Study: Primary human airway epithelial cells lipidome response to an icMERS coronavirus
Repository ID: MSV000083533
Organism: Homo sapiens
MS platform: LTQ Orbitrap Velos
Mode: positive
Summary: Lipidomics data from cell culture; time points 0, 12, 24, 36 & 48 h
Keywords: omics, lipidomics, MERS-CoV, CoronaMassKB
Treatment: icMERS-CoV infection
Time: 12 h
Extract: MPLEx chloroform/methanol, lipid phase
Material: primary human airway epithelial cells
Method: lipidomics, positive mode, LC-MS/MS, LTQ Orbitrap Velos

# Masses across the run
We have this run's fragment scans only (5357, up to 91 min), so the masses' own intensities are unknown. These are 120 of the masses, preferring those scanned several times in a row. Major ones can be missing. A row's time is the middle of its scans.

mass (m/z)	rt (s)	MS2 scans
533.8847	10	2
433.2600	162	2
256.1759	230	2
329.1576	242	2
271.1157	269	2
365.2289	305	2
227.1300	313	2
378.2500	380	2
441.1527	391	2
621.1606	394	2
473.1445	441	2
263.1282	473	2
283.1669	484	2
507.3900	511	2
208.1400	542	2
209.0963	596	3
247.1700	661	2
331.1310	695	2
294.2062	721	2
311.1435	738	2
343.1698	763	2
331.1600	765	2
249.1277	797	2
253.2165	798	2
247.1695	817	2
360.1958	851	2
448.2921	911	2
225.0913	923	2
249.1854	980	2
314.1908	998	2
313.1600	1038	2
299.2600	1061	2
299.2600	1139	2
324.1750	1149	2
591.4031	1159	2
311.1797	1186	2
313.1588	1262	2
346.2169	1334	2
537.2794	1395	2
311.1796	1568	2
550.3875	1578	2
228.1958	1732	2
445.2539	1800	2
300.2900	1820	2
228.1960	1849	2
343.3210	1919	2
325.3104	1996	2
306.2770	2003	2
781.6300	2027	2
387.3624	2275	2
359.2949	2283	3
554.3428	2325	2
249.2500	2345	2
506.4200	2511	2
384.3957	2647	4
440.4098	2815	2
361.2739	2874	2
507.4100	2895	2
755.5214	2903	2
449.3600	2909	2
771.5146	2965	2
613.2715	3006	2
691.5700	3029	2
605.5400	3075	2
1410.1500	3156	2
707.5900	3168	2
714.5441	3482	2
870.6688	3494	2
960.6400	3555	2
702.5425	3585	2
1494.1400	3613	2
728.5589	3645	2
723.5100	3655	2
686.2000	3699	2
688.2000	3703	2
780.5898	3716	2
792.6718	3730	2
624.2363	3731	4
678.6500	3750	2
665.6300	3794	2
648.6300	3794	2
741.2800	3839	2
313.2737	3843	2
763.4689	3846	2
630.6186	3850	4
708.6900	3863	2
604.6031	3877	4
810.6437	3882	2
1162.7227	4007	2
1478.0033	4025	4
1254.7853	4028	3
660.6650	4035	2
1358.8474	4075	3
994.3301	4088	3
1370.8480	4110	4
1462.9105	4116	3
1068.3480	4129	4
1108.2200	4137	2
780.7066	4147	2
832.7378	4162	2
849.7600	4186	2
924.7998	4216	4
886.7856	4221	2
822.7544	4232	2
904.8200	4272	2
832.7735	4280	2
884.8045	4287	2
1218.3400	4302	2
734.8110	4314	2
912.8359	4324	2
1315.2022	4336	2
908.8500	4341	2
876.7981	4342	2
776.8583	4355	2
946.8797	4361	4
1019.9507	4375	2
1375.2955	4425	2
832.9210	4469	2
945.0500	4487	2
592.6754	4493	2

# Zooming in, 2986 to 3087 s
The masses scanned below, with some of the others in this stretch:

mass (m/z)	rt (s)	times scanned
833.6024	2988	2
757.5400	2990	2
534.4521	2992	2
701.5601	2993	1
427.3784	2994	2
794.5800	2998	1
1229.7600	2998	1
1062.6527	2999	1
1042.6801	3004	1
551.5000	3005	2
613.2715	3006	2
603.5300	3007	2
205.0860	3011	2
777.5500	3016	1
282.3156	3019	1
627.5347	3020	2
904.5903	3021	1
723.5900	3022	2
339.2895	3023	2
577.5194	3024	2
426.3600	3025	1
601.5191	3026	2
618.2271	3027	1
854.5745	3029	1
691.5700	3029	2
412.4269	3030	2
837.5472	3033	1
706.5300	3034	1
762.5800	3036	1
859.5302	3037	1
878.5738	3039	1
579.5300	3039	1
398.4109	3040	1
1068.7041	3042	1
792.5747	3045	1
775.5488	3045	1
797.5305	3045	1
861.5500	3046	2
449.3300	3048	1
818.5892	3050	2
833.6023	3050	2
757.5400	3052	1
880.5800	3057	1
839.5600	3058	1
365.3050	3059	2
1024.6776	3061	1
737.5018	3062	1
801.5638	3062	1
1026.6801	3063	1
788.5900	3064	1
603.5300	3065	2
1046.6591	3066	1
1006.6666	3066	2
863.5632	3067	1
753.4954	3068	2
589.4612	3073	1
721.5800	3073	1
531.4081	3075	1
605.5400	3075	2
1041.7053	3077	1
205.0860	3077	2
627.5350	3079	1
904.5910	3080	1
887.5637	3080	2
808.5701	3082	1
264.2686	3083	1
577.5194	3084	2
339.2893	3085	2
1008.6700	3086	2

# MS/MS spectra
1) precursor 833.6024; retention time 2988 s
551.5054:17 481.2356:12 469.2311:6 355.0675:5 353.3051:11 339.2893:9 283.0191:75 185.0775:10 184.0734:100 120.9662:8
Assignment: Ion formula probably C44H86N2O10P+. This ion alone may not settle the call. Estimated probability 0.52.
Assigned peaks:
m/z 184.0734 C5H15NO4P+
m/z 339.2893 C21H39O3+
m/z 353.3051 C22H41O3+
m/z 469.2311 C19H38N2O9P+

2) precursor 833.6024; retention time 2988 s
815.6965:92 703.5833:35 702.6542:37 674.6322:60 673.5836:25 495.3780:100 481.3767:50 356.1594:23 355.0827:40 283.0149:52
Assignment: Ion formula probably C44H86N2O10P+. This ion alone may not settle the call. Estimated probability 0.60.
Assigned peaks:
m/z 495.3780 C28H51N2O5+
m/z 674.6322 C40H84NO6+ (loss of C4H2NO4P)

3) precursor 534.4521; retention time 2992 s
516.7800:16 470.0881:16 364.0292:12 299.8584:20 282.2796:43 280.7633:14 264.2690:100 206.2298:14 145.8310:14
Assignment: Ion formula probably C33H60NO4+. Estimated probability 0.83. Likely class: Sphingolipids.
Chance of each structure for C33H59NO4 [M+H]+:
CCCCCCCCCCCCCCC(O)C(O)C(CO)NC(=O)CCCCCCCCc1ccccc1 (in silico) 0.14
none of these 0.86
Assigned peaks:
m/z 264.2690 C18H34N+
m/z 282.2796 C18H36NO+

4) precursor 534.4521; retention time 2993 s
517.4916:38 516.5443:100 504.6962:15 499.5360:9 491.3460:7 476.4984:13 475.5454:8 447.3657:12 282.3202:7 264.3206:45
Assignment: Ion formula probably C33H60NO4+. A better scan would help confirm this.

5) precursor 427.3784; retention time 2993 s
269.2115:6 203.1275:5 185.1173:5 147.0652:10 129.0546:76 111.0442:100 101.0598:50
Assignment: C26H51O4+; most likely C26H50O4 as [M+H]+. No structure assigned. Estimated probability 0.99. Likely class: Fatty Acyls.
Chance of each structure for C26H50O4 [M+H]+:
bis(8-methylnonyl) hexanedioate, CC(C)CCCCCCCOC(=O)CCCCC(=O)OCCCCCCCC(C)C 0.21
didecyl hexanedioate, CCCCCCCCCCOC(=O)CCCCC(=O)OCCCCCCCCCC 0.08
bis(5-methyl-2-propan-2-ylhexyl) hexanedioate, CC(C)CCC(COC(=O)CCCCC(=O)OCC(CCC(C)C)C(C)C)C(C)C 0.03
none of these 0.68
Assigned peaks:
m/z 101.0598 C5H9O2+
m/z 111.0442 C6H7O2+
m/z 129.0546 C6H9O3+
m/z 147.0652 C6H11O4+
m/z 185.1173 C10H17O3+
m/z 203.1275 C10H19O4+
m/z 269.2115 C16H29O3+ (loss of C10H22O)

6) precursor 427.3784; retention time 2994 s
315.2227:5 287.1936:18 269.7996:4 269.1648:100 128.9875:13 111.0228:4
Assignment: The ion is C26H51O4+. A better scan would help confirm this. Much of the strong signal is not assigned to this ion.

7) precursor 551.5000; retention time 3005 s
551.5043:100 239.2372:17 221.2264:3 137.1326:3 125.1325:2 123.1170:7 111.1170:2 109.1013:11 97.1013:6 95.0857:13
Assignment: The ion is C35H67O4+. Estimated probability 1.00. Likely class: Glycerolipids.
Assigned peaks:
m/z 95.0857 C7H11+
m/z 97.1013 C7H13+
m/z 109.1013 C8H13+
m/z 111.1170 C8H15+
m/z 123.1170 C9H15+
m/z 125.1325 C9H17+
m/z 137.1326 C10H17+
m/z 221.2264 C16H29+
m/z 239.2372 C16H31O+
m/z 551.5043 C35H67O4+ (precursor)

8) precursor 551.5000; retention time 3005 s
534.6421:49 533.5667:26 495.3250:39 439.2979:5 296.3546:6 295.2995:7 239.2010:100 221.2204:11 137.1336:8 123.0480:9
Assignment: The ion is C35H67O4+. A better scan would help confirm this.

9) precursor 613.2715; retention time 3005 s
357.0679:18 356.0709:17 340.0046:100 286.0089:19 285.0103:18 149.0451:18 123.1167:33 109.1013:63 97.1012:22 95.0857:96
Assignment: By mass alone: 123.1167 C9H15+, 109.1013 C8H13+, 97.1012 C7H13+, 95.0857 C7H11+.

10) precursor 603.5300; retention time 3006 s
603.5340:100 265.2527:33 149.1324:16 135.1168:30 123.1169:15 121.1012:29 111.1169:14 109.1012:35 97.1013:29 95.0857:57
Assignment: By mass alone: 149.1324 C11H17+, 135.1168 C10H15+, 123.1169 C9H15+, 121.1012 C9H13+, 111.1169 C8H15+, 109.1012 C8H13+, 97.1013 C7H13+, 95.0857 C7H11+.

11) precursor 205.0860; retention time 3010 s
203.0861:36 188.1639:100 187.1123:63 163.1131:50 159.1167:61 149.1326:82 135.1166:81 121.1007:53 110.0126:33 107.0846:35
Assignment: Ion formula probably C12H13O3+. A better scan would help confirm this.

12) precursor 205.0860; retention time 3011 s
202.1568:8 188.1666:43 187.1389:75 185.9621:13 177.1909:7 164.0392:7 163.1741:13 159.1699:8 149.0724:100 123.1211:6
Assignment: Ion formula probably C12H13O3+. A better scan would help confirm this. Much of the strong signal is not assigned to this ion.

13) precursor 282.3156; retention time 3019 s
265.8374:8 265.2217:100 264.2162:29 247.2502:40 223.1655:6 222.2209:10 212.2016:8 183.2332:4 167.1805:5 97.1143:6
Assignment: Ion formula probably C19H40N+.

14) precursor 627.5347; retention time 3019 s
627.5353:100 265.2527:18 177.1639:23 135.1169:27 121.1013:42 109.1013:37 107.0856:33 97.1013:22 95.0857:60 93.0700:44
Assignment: C41H71O4+; most likely C41H72O5 as [M+H-H2O]+. No structure assigned. Estimated probability 0.99. Likely class: Glycerolipids.
Assigned peaks:
m/z 93.0700 C7H9+
m/z 95.0857 C7H11+
m/z 97.1013 C7H13+
m/z 107.0856 C8H11+
m/z 109.1013 C8H13+
m/z 121.1013 C9H13+
m/z 135.1169 C10H15+
m/z 177.1639 C13H21+
m/z 265.2527 C18H33O+
m/z 627.5353 C41H71O4+ (precursor)

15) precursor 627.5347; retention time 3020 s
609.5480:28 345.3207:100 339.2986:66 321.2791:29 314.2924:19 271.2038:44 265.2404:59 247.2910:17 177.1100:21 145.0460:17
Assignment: The ion is C41H71O4+. A better scan would help confirm this.

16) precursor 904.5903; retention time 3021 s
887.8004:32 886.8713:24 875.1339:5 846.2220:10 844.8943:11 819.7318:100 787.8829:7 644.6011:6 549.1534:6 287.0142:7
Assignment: Ion formula probably C47H87NO13P+.

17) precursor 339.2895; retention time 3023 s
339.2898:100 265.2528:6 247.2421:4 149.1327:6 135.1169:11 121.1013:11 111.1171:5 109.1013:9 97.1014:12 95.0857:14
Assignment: C21H39O3+; most likely C21H40O4 as [M+H-H2O]+. No structure assigned. Estimated probability 0.84.
Assigned peaks:
m/z 95.0857 C7H11+
m/z 97.1014 C7H13+
m/z 109.1013 C8H13+
m/z 111.1171 C8H15+
m/z 121.1013 C9H13+
m/z 135.1169 C10H15+
m/z 149.1327 C11H17+ (loss of C10H22O3)
m/z 247.2421 C18H31+ (loss of C3H8O3)
m/z 265.2528 C18H33O+ (loss of C3H6O2)
m/z 339.2898 C21H39O3+ (precursor)

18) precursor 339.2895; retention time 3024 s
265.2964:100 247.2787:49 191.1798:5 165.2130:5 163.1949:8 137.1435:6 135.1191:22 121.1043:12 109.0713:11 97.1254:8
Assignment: The ion is C21H39O3+. A better scan would help confirm this. Much of the strong signal is not assigned to this ion.

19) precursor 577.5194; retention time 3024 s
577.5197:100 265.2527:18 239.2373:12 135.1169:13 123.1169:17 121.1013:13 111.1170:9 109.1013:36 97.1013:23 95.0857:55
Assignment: The ion is C37H69O4+. Estimated probability 1.00. Likely class: Glycerolipids.
Assigned peaks:
m/z 95.0857 C7H11+
m/z 97.1013 C7H13+
m/z 109.1013 C8H13+
m/z 111.1170 C8H15+
m/z 121.1013 C9H13+
m/z 123.1169 C9H15+
m/z 135.1169 C10H15+
m/z 239.2373 C16H31O+
m/z 265.2527 C18H33O+
m/z 577.5197 C37H69O4+ (precursor)

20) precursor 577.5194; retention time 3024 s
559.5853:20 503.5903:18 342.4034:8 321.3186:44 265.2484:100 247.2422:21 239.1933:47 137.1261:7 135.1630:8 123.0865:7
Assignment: Ion formula probably C37H69O4+.

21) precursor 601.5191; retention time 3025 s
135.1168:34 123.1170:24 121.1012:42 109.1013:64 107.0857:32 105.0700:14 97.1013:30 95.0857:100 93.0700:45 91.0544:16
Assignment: C39H69O4+; most likely C39H70O5 as [M+H-H2O]+. No structure assigned. Estimated probability 0.95. Likely class: Glycerolipids.
Assigned peaks:
m/z 91.0544 C7H7+
m/z 93.0700 C7H9+
m/z 95.0857 C7H11+
m/z 97.1013 C7H13+
m/z 105.0700 C8H9+
m/z 107.0857 C8H11+
m/z 109.1013 C8H13+
m/z 121.1012 C9H13+
m/z 123.1170 C9H15+
m/z 135.1168 C10H15+

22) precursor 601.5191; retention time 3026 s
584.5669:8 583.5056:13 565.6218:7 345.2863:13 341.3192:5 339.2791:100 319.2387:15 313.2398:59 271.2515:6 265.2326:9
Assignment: The ion is C39H69O4+. A better scan would help confirm this. Much of the strong signal is not assigned to this ion.

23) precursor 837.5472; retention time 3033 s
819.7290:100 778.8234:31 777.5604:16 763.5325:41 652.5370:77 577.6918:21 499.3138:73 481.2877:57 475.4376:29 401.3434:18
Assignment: Ion formula probably C43H82O13P+. This ion alone may not settle the call.

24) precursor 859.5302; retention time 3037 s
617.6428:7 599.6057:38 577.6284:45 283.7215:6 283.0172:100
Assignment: C43H81NaO13P+; most likely C43H81O13P as [M+Na]+. No structure assigned. Estimated probability 0.87. Likely class: Glycerophospholipids.

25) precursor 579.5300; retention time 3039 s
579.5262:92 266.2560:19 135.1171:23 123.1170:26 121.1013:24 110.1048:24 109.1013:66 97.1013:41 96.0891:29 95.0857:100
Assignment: By mass alone: 135.1171 C10H15+, 123.1170 C9H15+, 121.1013 C9H13+, 109.1013 C8H13+, 97.1013 C7H13+, 95.0857 C7H11+.

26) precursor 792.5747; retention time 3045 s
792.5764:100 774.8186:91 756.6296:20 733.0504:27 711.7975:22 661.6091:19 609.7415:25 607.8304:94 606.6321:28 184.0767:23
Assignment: Ion formula probably C42H83NO10P+. Much of the strong signal is not assigned to this ion.

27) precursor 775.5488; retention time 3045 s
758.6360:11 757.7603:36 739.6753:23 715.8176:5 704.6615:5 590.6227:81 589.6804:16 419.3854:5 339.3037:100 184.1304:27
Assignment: Ion formula probably C42H80O10P+. A better scan would help confirm this. Much of the strong signal is not assigned to this ion.

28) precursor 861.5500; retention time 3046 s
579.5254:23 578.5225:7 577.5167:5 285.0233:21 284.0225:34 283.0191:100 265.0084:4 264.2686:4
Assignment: Ion formula probably C43H83NaO13P+. Estimated probability 0.66. Likely class: Glycerophospholipids.
Assigned peaks:
m/z 265.0084 C6H11NaO8P+
m/z 283.0191 C6H13NaO9P+

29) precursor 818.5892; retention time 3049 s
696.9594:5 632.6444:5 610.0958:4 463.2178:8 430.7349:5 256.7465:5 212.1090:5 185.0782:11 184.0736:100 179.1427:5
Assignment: Probably PC 36:2;O2, C44H84NO10P, as [M+H]+. Estimated probability 0.77.
Assigned peaks:
m/z 179.1427 C12H19O+
m/z 184.0736 C5H15NO4P+

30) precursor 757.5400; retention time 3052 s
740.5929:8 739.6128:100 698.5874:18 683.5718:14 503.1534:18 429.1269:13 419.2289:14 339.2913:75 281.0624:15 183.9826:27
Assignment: Ion formula probably C42H78O9P+. Much of the strong signal is not assigned to this ion.

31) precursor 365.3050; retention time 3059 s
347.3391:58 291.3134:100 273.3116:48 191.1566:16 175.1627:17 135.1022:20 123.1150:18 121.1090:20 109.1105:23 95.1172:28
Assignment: The ion is C23H41O3+. A better scan would help confirm this. Much of the strong signal is not assigned to this ion.

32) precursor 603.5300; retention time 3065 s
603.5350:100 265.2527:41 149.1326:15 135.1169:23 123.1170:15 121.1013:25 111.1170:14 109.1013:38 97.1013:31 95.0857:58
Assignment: By mass alone: 149.1326 C11H17+, 135.1169 C10H15+, 123.1170 C9H15+, 121.1013 C9H13+, 111.1170 C8H15+, 109.1013 C8H13+, 97.1013 C7H13+, 95.0857 C7H11+.

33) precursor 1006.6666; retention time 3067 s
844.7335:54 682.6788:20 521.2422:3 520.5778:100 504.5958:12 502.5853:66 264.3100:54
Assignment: The ion is C52H96NO17+. A better scan would help confirm this. Much of the strong signal is not assigned to this ion.

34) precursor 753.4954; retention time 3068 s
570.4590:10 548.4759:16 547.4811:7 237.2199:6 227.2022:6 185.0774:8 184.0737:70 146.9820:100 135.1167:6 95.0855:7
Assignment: By mass alone: 135.1167 C10H15+, 95.0855 C7H11+.

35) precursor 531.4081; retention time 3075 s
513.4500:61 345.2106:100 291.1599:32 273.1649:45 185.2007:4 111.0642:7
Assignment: Ion formula probably C30H59O5S+.

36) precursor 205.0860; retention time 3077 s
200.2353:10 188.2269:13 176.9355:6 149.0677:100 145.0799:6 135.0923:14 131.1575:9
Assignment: The ion is C12H13O3+. A better scan would help confirm this. Much of the strong signal is not assigned to this ion.

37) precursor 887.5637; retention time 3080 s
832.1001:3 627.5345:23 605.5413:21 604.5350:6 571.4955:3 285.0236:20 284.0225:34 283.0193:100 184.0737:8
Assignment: Ion formula probably C47H84O13P+. This ion alone may not settle the call.

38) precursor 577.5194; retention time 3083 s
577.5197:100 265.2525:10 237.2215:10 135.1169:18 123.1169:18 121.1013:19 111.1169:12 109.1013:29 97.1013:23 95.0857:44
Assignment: The ion is C37H69O4+. Estimated probability 1.00. Likely class: Glycerolipids.
Assigned peaks:
m/z 95.0857 C7H11+
m/z 97.1013 C7H13+
m/z 109.1013 C8H13+
m/z 111.1169 C8H15+
m/z 121.1013 C9H13+
m/z 123.1169 C9H15+
m/z 135.1169 C10H15+
m/z 237.2215 C16H29O+
m/z 265.2525 C18H33O+
m/z 577.5197 C37H69O4+ (precursor)

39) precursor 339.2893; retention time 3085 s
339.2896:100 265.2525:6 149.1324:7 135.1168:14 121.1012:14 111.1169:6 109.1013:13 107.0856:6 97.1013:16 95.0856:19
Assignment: C21H39O3+; most likely C21H40O4 as [M+H-H2O]+. No structure assigned. Estimated probability 0.84.
Assigned peaks:
m/z 95.0856 C7H11+
m/z 97.1013 C7H13+
m/z 107.0856 C8H11+
m/z 109.1013 C8H13+
m/z 111.1169 C8H15+
m/z 121.1012 C9H13+
m/z 135.1168 C10H15+
m/z 149.1324 C11H17+ (loss of C10H22O3)
m/z 265.2525 C18H33O+ (loss of C3H6O2)
m/z 339.2896 C21H39O3+ (precursor)

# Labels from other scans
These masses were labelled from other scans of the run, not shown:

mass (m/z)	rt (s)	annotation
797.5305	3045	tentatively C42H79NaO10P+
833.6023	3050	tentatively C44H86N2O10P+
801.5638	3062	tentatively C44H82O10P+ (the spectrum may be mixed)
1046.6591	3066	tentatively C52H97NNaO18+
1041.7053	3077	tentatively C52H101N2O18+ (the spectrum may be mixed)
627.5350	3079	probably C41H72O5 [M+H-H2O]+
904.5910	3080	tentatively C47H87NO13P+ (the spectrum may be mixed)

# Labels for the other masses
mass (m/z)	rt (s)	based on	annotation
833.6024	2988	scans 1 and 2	tentatively C44H86N2O10P+
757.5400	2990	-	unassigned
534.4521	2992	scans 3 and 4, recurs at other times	tentatively C33H60NO4+ (perhaps background, or a peak's tail)
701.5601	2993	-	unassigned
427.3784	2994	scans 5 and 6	probably C26H50O4 [M+H]+
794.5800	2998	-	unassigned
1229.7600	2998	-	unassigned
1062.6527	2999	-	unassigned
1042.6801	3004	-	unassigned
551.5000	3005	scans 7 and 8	C35H67O4+
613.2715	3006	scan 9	unassigned
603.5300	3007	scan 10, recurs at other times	unassigned (perhaps background, or a peak's tail)
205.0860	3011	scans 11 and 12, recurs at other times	tentatively C12H13O3+ (perhaps background, or a peak's tail)
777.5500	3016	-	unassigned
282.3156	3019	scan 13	tentatively C19H40N+
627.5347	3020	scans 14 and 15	probably C41H72O5 [M+H-H2O]+
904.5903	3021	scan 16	tentatively C47H87NO13P+
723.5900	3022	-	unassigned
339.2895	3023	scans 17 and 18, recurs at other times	probably C21H40O4 [M+H-H2O]+ (perhaps background, or a peak's tail)
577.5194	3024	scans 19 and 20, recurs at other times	C37H69O4+ (perhaps background, or a peak's tail)
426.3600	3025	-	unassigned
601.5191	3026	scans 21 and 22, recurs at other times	probably C39H70O5 [M+H-H2O]+ (perhaps background, or a peak's tail)
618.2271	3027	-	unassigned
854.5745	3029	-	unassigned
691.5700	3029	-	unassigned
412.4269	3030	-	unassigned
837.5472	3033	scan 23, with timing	probably [M+H]+ of the molecule that gives 859.5302 (C43H81O13P)
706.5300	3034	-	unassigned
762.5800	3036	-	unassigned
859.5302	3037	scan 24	probably C43H81O13P [M+Na]+
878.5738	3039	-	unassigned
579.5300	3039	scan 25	unassigned
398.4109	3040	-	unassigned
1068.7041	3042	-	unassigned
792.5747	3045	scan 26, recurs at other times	tentatively C42H83NO10P+ (the spectrum may be mixed) (perhaps background, or a peak's tail)
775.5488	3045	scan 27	tentatively C42H80O10P+ (the spectrum may be mixed)
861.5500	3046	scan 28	tentatively C43H83NaO13P+
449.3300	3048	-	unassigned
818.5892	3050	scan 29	likely PC 36:2;O2, C44H84NO10P [M+H]+
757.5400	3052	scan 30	tentatively C42H78O9P+ (the spectrum may be mixed)
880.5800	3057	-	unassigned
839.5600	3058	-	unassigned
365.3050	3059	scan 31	probably C23H41O3+ (the spectrum may be mixed)
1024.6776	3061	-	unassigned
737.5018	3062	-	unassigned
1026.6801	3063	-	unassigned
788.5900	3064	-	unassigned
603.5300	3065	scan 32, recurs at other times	unassigned (perhaps background, or a peak's tail)
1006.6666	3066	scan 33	probably C52H96NO17+ (the spectrum may be mixed)
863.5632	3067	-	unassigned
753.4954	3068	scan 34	unassigned
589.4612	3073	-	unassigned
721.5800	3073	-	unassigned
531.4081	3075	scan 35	tentatively C30H59O5S+
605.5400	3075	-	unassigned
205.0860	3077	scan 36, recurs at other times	probably C12H13O3+ (the spectrum may be mixed) (perhaps background, or a peak's tail)
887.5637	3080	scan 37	tentatively C47H84O13P+
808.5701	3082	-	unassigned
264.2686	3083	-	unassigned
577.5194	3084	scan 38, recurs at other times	C37H69O4+ (perhaps background, or a peak's tail)
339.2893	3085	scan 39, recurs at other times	probably C21H40O4 [M+H-H2O]+ (perhaps background, or a peak's tail)
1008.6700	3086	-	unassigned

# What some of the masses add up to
- At 3037 s, 2 masses probably come from one molecule, C43H81O13P: 859.5302 [M+Na]+ and 837.5472 [M+H]+.